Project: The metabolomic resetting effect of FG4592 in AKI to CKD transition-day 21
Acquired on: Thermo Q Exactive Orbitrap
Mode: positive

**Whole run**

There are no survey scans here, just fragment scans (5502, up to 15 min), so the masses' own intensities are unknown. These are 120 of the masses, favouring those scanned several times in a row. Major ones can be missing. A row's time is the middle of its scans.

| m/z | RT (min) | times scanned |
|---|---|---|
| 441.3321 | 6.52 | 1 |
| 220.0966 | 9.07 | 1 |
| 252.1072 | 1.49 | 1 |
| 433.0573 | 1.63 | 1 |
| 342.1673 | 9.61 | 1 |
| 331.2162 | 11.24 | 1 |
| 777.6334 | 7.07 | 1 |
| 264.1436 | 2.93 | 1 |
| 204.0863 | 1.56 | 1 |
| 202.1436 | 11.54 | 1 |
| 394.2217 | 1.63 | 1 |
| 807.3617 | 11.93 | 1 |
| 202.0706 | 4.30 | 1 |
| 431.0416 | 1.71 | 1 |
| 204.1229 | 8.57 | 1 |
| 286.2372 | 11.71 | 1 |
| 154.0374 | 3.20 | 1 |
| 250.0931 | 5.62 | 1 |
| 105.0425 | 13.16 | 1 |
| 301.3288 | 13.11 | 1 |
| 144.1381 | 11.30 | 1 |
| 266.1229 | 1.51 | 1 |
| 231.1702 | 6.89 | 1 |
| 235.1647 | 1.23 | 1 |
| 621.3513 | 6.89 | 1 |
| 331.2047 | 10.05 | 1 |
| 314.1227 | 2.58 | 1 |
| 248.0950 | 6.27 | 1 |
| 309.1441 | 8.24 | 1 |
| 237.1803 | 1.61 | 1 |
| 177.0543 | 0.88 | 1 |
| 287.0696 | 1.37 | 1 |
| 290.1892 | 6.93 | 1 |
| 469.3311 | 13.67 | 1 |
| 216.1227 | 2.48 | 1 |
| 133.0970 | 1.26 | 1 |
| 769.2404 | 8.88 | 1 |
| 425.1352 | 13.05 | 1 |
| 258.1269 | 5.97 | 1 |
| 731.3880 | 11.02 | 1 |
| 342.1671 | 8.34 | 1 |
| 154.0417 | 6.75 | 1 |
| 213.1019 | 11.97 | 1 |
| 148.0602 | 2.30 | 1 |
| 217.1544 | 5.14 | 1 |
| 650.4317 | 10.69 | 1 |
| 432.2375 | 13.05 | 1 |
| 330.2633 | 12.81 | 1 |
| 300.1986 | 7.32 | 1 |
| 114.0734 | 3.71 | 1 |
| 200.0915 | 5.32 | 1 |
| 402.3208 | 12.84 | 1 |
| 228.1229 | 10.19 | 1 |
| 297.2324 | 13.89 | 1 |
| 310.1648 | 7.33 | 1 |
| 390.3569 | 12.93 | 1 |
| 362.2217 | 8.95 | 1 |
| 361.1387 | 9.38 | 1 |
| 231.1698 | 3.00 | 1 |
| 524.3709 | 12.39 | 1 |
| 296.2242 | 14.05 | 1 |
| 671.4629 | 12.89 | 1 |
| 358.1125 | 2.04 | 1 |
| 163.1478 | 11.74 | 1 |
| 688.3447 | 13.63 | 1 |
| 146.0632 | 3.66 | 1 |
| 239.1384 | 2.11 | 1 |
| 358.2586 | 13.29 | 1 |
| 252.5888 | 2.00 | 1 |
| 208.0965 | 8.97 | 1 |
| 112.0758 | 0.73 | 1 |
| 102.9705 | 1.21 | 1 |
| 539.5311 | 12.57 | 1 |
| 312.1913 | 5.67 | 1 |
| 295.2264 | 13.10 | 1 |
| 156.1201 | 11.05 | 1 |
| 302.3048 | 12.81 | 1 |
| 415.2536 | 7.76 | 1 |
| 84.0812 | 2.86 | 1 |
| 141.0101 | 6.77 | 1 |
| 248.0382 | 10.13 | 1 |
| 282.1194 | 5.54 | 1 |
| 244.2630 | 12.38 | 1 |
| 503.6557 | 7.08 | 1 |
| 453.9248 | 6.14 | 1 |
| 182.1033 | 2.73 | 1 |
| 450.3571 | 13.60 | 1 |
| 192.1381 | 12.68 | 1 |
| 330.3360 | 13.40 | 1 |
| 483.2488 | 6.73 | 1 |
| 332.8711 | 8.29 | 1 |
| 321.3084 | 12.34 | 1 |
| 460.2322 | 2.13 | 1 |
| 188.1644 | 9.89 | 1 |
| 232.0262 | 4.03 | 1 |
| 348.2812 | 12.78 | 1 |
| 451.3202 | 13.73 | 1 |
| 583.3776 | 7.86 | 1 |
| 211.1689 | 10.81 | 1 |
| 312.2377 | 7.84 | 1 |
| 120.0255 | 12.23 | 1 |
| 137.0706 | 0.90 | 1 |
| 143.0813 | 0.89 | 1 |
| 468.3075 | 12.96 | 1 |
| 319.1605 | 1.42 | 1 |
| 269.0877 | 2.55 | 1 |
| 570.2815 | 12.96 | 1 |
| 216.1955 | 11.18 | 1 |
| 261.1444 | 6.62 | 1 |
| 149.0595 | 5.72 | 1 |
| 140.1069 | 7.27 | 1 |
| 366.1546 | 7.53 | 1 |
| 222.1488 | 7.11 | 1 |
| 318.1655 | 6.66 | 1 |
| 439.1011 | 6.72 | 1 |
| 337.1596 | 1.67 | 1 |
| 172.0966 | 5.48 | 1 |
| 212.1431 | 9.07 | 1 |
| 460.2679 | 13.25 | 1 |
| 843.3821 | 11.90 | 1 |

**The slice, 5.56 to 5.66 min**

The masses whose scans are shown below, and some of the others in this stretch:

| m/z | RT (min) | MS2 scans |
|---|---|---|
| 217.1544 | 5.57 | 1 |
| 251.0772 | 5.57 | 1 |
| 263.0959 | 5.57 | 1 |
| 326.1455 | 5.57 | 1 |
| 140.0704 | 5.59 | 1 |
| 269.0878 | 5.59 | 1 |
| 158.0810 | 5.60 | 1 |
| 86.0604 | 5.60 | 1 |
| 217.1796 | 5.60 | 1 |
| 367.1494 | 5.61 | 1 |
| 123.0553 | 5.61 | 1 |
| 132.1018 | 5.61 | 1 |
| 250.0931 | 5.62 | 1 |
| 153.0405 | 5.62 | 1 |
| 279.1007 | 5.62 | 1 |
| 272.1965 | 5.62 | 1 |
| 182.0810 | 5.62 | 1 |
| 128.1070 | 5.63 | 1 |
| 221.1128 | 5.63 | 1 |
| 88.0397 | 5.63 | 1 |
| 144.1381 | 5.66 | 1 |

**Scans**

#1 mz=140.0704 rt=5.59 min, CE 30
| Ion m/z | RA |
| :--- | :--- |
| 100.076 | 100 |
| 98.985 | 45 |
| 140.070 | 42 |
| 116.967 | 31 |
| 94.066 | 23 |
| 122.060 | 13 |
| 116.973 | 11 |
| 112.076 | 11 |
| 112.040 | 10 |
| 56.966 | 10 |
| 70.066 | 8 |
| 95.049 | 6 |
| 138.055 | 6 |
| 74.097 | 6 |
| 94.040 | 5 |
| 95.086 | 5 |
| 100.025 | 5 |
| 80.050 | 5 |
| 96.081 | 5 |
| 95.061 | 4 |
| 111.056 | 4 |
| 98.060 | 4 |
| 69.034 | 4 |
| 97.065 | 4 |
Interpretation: Ion formula C7H10NO2+; adduct and structure open.
Peak formulas, by exact mass:
- 140.070 C7H10NO2+ (precursor)
- 122.060 C7H8NO+ (loss of H2O)
- 112.076 C6H10NO+ (loss of CO)
- 112.040 C5H6NO2+ (loss of C2H4)
- 98.060 C5H8NO+ (loss of C2H2O)
- 97.065 C6H9O+ (loss of HNCO)
- 96.081 C6H10N+ (loss of CO2)
- 95.049 C6H7O+ (loss of CH3NO)
- 94.066 C6H8N+ (loss of CH2O2)
- 80.050 C5H6N+ (loss of C2H4O2)
- 70.066 C4H8N+ (loss of C3H2O2)
- 69.034 C4H5O+ (loss of C3H5NO)

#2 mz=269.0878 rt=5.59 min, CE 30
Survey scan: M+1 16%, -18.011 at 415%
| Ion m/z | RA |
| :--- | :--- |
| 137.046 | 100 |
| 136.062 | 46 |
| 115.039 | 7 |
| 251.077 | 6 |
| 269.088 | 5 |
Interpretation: [M+H]+ of C10H12N4O5; probably Inosine, O=c1nc[nH]c2c1ncn2C1OC(CO)C(O)C1O or a near isomer.
Peak formulas, by exact mass:
- 269.088 C10H13N4O5+ (precursor)
- 251.077 C10H11N4O4+ (loss of H2O)
- 137.046 C5H5N4O+
- 115.039 C5H7O3+
Ranked candidates for C10H12N4O5 [M+H]+:
- Inosine, O=c1nc[nH]c2c1ncn2C1OC(CO)C(O)C1O 0.45
- not listed 0.55

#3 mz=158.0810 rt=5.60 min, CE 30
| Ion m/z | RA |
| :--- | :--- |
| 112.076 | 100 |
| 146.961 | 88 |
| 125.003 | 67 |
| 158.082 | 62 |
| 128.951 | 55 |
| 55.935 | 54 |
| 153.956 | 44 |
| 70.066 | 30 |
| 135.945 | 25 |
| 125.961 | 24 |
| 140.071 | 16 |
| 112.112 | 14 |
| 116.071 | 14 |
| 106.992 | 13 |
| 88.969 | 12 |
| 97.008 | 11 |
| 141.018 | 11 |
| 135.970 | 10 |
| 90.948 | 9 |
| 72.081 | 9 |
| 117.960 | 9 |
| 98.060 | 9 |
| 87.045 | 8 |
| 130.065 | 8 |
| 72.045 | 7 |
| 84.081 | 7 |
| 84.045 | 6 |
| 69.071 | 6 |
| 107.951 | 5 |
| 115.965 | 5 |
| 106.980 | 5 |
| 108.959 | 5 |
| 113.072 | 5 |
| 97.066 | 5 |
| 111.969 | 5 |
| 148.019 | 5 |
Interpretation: C7H12NO3+; most likely C7H11NO3 as [M+H]+. No structure assigned. The spectrum may be mixed.

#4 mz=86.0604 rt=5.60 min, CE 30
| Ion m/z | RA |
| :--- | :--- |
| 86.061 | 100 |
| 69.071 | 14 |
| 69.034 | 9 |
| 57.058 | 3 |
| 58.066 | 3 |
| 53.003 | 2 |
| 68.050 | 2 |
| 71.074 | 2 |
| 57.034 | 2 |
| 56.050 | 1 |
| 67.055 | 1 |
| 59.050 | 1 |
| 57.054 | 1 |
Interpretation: C4H8NO+; most likely C4H7NO as [M+H]+. No structure assigned. The spectrum may be mixed.
Peak formulas, by exact mass:
- 86.061 C4H8NO+ (precursor)
- 69.034 C4H5O+ (loss of NH3)
- 68.050 C4H6N+ (loss of H2O)
- 59.050 C3H7O+ (loss of HCN)
- 58.066 C3H8N+ (loss of CO)
- 57.034 C3H5O+ (loss of CH3N)
- 56.050 C3H6N+ (loss of CH2O)

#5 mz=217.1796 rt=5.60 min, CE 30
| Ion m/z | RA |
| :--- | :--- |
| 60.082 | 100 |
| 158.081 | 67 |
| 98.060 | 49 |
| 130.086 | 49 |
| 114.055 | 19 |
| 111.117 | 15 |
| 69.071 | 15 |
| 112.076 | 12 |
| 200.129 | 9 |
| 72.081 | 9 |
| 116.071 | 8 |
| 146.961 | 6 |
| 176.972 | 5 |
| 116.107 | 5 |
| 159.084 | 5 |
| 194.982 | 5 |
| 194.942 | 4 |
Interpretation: Ion formula probably C12H25O3+. Another ion of the same compound would help confirm this. Much of the strong signal is not assigned to this ion. The spectrum may be mixed.

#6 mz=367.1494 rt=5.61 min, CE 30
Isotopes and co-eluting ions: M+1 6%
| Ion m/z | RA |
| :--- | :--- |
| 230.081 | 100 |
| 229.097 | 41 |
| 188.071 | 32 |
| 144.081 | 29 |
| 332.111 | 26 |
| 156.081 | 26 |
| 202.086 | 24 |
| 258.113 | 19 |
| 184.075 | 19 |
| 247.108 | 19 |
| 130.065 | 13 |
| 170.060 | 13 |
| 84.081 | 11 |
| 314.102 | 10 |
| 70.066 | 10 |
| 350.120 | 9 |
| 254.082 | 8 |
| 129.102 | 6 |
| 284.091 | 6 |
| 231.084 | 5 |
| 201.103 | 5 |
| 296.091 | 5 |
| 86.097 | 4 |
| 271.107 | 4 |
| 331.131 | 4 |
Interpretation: [M+H]+ of C17H22N2O7; probably 1-beta-D-Glucopyranosyl-L-tryptophan, NC(Cc1cn(C2OC(CO)C(O)C(O)C2O)c2ccccc12)C(=O)O or a near isomer.
Peak formulas, by exact mass:
- 314.102 C17H16NO5+ (loss of 2 H2O + NH3)
- 296.091 C17H14NO4+
- 284.091 C16H14NO4+
- 258.113 C15H16NO3+
- 254.082 C15H12NO3+
- 247.108 C13H15N2O3+
- 230.081 C13H12NO3+
- 229.097 C13H13N2O2+
- 202.086 C12H12NO2+
- 201.103 C12H13N2O+
- 188.071 C11H10NO2+
- 184.075 C12H10NO+
- 170.060 C11H8NO+
- 156.081 C11H10N+
- 144.081 C10H10N+
- 130.065 C9H8N+
- 129.102 C6H13N2O+
- 86.097 C5H12N+
- 84.081 C5H10N+
- 70.066 C4H8N+

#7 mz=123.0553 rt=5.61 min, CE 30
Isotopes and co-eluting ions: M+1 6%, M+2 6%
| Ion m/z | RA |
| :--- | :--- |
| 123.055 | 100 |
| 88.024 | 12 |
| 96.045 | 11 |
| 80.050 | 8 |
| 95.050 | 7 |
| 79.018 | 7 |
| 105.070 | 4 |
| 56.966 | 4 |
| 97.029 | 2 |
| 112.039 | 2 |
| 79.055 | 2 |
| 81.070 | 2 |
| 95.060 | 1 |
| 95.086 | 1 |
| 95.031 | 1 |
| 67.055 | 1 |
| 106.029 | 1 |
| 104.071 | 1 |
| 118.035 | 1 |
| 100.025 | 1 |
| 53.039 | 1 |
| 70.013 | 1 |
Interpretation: [M+H]+ of C6H6N2O; best candidate, uncertain: Nicotinamide, NC(=O)c1cccnc1.

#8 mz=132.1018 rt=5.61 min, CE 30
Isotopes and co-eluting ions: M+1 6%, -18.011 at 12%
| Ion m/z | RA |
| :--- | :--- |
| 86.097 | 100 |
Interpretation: Tentatively Isoleucine, CCC(C)C(N)C(=O)O or a related isomer (C6H13NO2, [M+H]+). Likely class: Carboxylic acids and derivatives.
Peak formulas, by exact mass:
- 86.097 C5H12N+ (loss of CH2O2)

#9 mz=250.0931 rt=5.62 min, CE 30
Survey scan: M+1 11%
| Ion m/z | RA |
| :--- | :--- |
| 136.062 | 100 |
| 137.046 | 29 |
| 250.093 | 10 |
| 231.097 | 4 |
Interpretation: Ion formula C10H12N5O3+; adduct and structure open. Another ion of the same compound would help confirm this.
Peak formulas, by exact mass:
- 250.093 C10H12N5O3+ (precursor)
- 137.046 C5H5N4O+
- 136.062 C5H6N5+

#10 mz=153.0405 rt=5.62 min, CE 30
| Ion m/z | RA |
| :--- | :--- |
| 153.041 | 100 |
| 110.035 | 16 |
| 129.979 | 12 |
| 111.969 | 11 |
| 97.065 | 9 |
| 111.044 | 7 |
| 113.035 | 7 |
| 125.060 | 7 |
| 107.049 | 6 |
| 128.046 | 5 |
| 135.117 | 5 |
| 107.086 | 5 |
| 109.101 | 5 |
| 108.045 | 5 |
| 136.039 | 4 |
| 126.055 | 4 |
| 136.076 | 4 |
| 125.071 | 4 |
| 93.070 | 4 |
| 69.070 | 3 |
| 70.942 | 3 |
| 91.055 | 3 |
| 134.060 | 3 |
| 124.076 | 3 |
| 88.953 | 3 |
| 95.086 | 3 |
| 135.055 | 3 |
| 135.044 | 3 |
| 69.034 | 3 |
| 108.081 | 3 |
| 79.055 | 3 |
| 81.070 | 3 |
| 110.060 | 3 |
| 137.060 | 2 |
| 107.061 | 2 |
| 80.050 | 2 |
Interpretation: Ion formula probably C5H5N4O2+. This scan alone may not settle the call. The spectrum may be mixed.

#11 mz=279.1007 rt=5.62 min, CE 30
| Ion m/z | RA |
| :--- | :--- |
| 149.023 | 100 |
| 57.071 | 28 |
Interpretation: Tentatively gamma-Glutamylmethionine, CSCCC(NC(=O)CCC(N)C(=O)O)C(=O)O or a related isomer (C10H18N2O5S, [M+H]+). The call may need more than this one scan. The spectrum may be mixed.
Peak formulas, by exact mass:
- 149.023 C8H5O3+
- 57.071 C4H9+
Ranked candidates for C10H18N2O5S [M+H]+:
- gamma-Glutamylmethionine, CSCCC(NC(=O)CCC(N)C(=O)O)C(=O)O 0.35
- not listed 0.65

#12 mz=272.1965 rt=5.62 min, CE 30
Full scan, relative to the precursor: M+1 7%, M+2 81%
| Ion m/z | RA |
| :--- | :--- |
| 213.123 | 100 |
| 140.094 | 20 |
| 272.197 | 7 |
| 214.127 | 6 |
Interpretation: Ion formula probably C13H26N3O3+. The call may need more than this one scan.
Peak formulas, by exact mass:
- 272.197 C13H26N3O3+ (precursor)
- 213.123 C10H17N2O3+ (loss of C3H9N)

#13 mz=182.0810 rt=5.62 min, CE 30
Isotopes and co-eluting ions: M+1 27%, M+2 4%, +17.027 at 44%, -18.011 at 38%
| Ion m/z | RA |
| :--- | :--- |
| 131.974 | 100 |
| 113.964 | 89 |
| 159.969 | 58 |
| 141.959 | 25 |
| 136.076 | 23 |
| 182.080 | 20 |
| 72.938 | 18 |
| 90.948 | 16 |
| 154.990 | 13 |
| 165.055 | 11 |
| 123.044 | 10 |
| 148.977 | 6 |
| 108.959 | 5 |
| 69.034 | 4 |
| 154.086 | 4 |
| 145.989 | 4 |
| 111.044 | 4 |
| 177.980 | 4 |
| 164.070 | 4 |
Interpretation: Precursor loses NH3 to 165.055, CH2O2 to 136.076. Low-mass fragments fit 136.076 C8H10NO+, 123.044 C7H7O2+. Possible markers: 136.076 (tyrosine immonium).

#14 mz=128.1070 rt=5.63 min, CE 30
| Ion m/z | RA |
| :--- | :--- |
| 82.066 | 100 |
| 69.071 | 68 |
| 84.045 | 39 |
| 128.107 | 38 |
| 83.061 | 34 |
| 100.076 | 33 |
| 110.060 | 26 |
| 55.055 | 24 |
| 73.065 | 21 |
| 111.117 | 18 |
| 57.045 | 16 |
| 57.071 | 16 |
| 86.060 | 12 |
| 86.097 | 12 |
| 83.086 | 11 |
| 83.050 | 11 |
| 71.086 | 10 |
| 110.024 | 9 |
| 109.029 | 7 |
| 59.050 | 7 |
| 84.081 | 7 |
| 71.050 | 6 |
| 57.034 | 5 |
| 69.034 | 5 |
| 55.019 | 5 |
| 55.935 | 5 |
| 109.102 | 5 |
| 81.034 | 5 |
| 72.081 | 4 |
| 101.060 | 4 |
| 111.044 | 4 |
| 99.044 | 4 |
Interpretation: C7H14NO+; most likely C7H13NO as [M+H]+. No structure assigned. The spectrum may be mixed.
Peak formulas, by exact mass:
- 128.107 C7H14NO+ (precursor)
- 100.076 C5H10NO+ (loss of C2H4)
- 86.097 C5H12N+ (loss of C2H2O)
- 86.060 C4H8NO+ (loss of C3H6)
- 84.081 C5H10N+ (loss of C2H4O)
- 84.045 C4H6NO+ (loss of C3H8)
- 83.086 C6H11+ (loss of CH3NO)
- 83.050 C5H7O+ (loss of C2H7N)
- 82.066 C5H8N+ (loss of C2H6O)
- 73.065 C4H9O+ (loss of C3H5N)
- 72.081 C4H10N+ (loss of C3H4O)
- 71.086 C5H11+ (loss of C2H3NO)
- 71.050 C4H7O+ (loss of C3H7N)
- 69.071 C5H9+ (loss of C2H5NO)
- 69.034 C4H5O+ (loss of C3H9N)
- 59.050 C3H7O+ (loss of C4H7N)
- 57.071 C4H9+ (loss of C3H5NO)
- 57.034 C3H5O+ (loss of C4H9N)
- 55.055 C4H7+ (loss of C3H7NO)
- 55.019 C3H3O+ (loss of C4H11N)

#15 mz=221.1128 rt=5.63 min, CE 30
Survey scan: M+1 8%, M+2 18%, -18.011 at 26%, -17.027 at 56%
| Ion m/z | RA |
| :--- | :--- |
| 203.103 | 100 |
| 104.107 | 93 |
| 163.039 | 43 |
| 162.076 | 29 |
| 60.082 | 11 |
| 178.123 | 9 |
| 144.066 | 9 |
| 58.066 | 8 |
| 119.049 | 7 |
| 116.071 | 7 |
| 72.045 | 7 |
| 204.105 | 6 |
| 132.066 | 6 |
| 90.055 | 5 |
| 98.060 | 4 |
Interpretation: C8H17N2O5+; most likely C8H16N2O5 as [M+H]+. No structure assigned.
Peak formulas, by exact mass:
- 203.103 C8H15N2O4+ (loss of H2O)
- 162.076 C6H12NO4+ (loss of C2H5NO)
- 144.066 C6H10NO3+ (loss of C2H7NO2)
- 132.066 C5H10NO3+ (loss of C3H7NO2)
- 116.071 C5H10NO2+
- 104.107 C5H14NO+
- 98.060 C5H8NO+
- 90.055 C3H8NO2+
- 72.045 C3H6NO+
- 60.082 C3H10N+
- 58.066 C3H8N+
Ranked candidates for C8H16N2O5 [M+H]+:
- 5-amino-2-(2,3-dihydroxypropylamino)-5-oxopentanoic acid, NC(=O)CCC(NCC(O)CO)C(=O)O 0.08
- CC(NC(CCC(N)=O)C(=O)O)C(O)O 0.06
- not listed 0.86

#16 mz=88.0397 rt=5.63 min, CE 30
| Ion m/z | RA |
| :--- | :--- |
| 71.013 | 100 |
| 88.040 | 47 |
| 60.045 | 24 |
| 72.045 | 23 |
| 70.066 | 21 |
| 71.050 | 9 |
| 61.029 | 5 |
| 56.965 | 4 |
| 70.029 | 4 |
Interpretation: C3H6NO2+; most likely C3H5NO2 as [M+H]+. No structure assigned. The spectrum may be mixed.
Peak formulas, by exact mass:
- 88.040 C3H6NO2+ (precursor)
- 71.013 C3H3O2+ (loss of NH3)
- 70.029 C3H4NO+ (loss of H2O)
- 61.029 C2H5O2+ (loss of HCN)
- 60.045 C2H6NO+ (loss of CO)
Ranked candidates for C3H5NO2 [M+H]+:
- 3-oxopropanamide, NC(=O)CC=O 0.28
- not listed 0.72

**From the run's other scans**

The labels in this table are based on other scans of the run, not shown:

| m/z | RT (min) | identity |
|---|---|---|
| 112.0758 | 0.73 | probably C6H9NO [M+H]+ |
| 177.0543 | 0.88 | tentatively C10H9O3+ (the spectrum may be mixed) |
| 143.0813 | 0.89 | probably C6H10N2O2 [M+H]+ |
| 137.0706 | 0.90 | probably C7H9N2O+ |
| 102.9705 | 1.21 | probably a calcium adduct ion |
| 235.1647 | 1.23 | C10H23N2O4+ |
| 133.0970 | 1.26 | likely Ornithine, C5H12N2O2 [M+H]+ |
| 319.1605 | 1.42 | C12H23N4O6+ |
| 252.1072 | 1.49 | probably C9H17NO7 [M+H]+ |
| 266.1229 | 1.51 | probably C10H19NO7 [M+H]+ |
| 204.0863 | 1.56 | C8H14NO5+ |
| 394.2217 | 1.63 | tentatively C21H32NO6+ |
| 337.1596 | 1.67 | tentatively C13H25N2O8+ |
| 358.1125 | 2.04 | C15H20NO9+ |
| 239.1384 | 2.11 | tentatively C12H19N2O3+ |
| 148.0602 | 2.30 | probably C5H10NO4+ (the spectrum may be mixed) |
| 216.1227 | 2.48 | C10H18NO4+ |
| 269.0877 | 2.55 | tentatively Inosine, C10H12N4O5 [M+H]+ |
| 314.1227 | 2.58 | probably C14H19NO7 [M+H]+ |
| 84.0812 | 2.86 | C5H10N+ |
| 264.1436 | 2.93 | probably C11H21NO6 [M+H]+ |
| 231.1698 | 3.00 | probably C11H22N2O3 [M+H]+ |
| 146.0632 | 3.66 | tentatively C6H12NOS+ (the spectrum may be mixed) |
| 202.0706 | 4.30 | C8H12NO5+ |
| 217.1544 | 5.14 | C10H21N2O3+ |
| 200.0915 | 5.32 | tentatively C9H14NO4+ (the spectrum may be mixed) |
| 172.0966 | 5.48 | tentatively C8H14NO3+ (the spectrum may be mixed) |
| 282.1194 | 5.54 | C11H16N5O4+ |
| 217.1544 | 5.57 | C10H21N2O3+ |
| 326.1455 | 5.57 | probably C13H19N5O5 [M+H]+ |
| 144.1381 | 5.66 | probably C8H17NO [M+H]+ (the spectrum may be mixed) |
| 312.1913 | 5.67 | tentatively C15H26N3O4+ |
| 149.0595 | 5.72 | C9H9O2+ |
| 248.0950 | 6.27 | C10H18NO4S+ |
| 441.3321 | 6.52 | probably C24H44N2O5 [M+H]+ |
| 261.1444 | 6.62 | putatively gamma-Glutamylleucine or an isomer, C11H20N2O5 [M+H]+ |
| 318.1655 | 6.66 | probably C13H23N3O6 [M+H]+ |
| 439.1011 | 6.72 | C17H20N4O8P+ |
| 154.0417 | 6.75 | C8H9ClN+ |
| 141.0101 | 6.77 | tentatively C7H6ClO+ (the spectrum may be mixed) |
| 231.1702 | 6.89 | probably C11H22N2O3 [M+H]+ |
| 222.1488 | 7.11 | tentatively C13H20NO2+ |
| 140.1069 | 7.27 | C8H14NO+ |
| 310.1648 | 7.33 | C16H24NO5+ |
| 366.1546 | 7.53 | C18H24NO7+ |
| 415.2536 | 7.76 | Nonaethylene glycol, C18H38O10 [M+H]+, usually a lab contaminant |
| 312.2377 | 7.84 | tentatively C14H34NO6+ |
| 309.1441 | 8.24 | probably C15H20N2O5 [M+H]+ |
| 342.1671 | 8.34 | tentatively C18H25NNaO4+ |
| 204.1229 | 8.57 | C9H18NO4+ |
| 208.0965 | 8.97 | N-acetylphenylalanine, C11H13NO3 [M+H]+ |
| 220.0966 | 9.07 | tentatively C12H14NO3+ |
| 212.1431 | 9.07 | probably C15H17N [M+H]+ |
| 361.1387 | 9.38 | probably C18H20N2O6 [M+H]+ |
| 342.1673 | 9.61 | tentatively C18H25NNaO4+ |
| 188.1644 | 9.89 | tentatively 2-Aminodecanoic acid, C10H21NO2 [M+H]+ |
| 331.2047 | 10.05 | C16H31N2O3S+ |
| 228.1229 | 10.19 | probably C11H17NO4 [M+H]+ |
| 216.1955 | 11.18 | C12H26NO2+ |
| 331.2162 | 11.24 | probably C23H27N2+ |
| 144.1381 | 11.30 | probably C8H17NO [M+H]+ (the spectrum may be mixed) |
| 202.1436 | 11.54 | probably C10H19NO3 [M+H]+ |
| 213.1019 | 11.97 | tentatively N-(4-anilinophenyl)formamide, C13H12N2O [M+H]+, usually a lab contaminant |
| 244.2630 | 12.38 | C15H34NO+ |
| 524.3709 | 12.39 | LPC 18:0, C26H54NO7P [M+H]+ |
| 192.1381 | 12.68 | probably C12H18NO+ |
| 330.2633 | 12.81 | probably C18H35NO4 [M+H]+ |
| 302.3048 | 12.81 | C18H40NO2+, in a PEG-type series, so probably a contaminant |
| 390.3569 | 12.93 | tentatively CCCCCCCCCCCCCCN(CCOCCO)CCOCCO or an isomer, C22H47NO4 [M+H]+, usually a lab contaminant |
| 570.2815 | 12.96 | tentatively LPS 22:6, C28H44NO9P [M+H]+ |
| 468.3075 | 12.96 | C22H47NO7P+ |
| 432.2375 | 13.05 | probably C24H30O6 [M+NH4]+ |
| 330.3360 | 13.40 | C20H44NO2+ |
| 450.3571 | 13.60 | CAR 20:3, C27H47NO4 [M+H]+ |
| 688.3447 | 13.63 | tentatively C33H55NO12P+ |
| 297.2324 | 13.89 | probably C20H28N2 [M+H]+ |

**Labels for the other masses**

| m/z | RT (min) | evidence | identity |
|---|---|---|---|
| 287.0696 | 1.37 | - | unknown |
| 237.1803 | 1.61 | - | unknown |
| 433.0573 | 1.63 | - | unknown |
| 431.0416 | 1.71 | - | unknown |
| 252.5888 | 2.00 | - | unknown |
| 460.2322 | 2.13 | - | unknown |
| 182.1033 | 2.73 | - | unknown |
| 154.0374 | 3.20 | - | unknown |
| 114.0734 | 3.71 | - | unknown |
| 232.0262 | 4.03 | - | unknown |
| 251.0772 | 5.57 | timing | probably [M+H-H2O]+ of the molecule that gives 269.0878 (likely Inosine or an isomer) |
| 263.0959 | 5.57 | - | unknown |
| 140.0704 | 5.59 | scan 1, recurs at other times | C7H10NO2+ (perhaps background, or a peak's tail) |
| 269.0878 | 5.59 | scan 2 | likely Inosine or an isomer, C10H12N4O5 [M+H]+ |
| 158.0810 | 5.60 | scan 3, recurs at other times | probably C7H11NO3 [M+H]+ (the spectrum may be mixed) (perhaps background, or a peak's tail) |
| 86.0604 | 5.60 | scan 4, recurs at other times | probably C4H7NO [M+H]+ (the spectrum may be mixed) (perhaps background, or a peak's tail) |
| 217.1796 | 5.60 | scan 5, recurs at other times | tentatively C12H25O3+ (the spectrum may be mixed) (perhaps background, or a peak's tail) |
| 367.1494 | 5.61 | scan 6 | likely 1-beta-D-Glucopyranosyl-L-tryptophan or an isomer, C17H22N2O7 [M+H]+ |
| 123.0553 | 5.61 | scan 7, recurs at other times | tentatively Nicotinamide, C6H6N2O [M+H]+ (perhaps background, or a peak's tail) |
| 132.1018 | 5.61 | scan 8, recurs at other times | tentatively Isoleucine or an isomer, C6H13NO2 [M+H]+ (perhaps background, or a peak's tail) |
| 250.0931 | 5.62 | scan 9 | probably C10H12N5O3+ |
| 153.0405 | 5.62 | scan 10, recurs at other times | tentatively C5H5N4O2+ (the spectrum may be mixed) (perhaps background, or a peak's tail) |
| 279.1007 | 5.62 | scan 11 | tentatively gamma-Glutamylmethionine or an isomer, C10H18N2O5S [M+H]+ (the spectrum may be mixed) |
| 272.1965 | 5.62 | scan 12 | tentatively C13H26N3O3+ |
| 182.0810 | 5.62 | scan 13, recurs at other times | unknown (perhaps background, or a peak's tail) |
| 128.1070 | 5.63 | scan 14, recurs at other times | probably C7H13NO [M+H]+ (the spectrum may be mixed) (perhaps background, or a peak's tail) |
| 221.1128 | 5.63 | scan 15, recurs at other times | probably C8H16N2O5 [M+H]+ (perhaps background, or a peak's tail) |
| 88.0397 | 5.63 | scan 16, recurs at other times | probably C3H5NO2 [M+H]+ (the spectrum may be mixed) (perhaps background, or a peak's tail) |
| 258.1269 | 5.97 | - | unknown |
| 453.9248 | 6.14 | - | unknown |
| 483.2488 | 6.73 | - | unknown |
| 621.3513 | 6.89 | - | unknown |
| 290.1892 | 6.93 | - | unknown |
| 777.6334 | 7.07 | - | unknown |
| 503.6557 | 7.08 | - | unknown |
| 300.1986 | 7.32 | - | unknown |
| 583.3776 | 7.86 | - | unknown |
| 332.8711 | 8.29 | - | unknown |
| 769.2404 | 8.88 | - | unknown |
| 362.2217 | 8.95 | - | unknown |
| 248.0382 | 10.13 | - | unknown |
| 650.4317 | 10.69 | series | probably a PEG-type polymer or detergent, in a series 44.026 Da apart in neutral mass |
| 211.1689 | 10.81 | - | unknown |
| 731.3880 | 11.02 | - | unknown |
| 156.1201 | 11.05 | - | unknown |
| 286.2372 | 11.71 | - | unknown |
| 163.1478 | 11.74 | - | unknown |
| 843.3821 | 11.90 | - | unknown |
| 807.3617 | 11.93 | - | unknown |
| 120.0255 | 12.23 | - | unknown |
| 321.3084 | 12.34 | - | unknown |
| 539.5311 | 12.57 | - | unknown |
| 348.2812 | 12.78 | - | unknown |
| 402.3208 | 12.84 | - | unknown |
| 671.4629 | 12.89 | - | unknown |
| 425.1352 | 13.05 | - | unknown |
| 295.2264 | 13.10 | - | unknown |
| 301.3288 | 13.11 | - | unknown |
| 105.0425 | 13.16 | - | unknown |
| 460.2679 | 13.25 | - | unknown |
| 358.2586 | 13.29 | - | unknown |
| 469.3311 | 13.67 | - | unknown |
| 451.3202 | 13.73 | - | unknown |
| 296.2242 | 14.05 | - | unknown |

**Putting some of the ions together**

- At 5.59 min, 2 masses probably come from one molecule, likely Inosine or an isomer (C10H12N4O5): 269.0878 [M+H]+ and 251.0772 [M+H-H2O]+.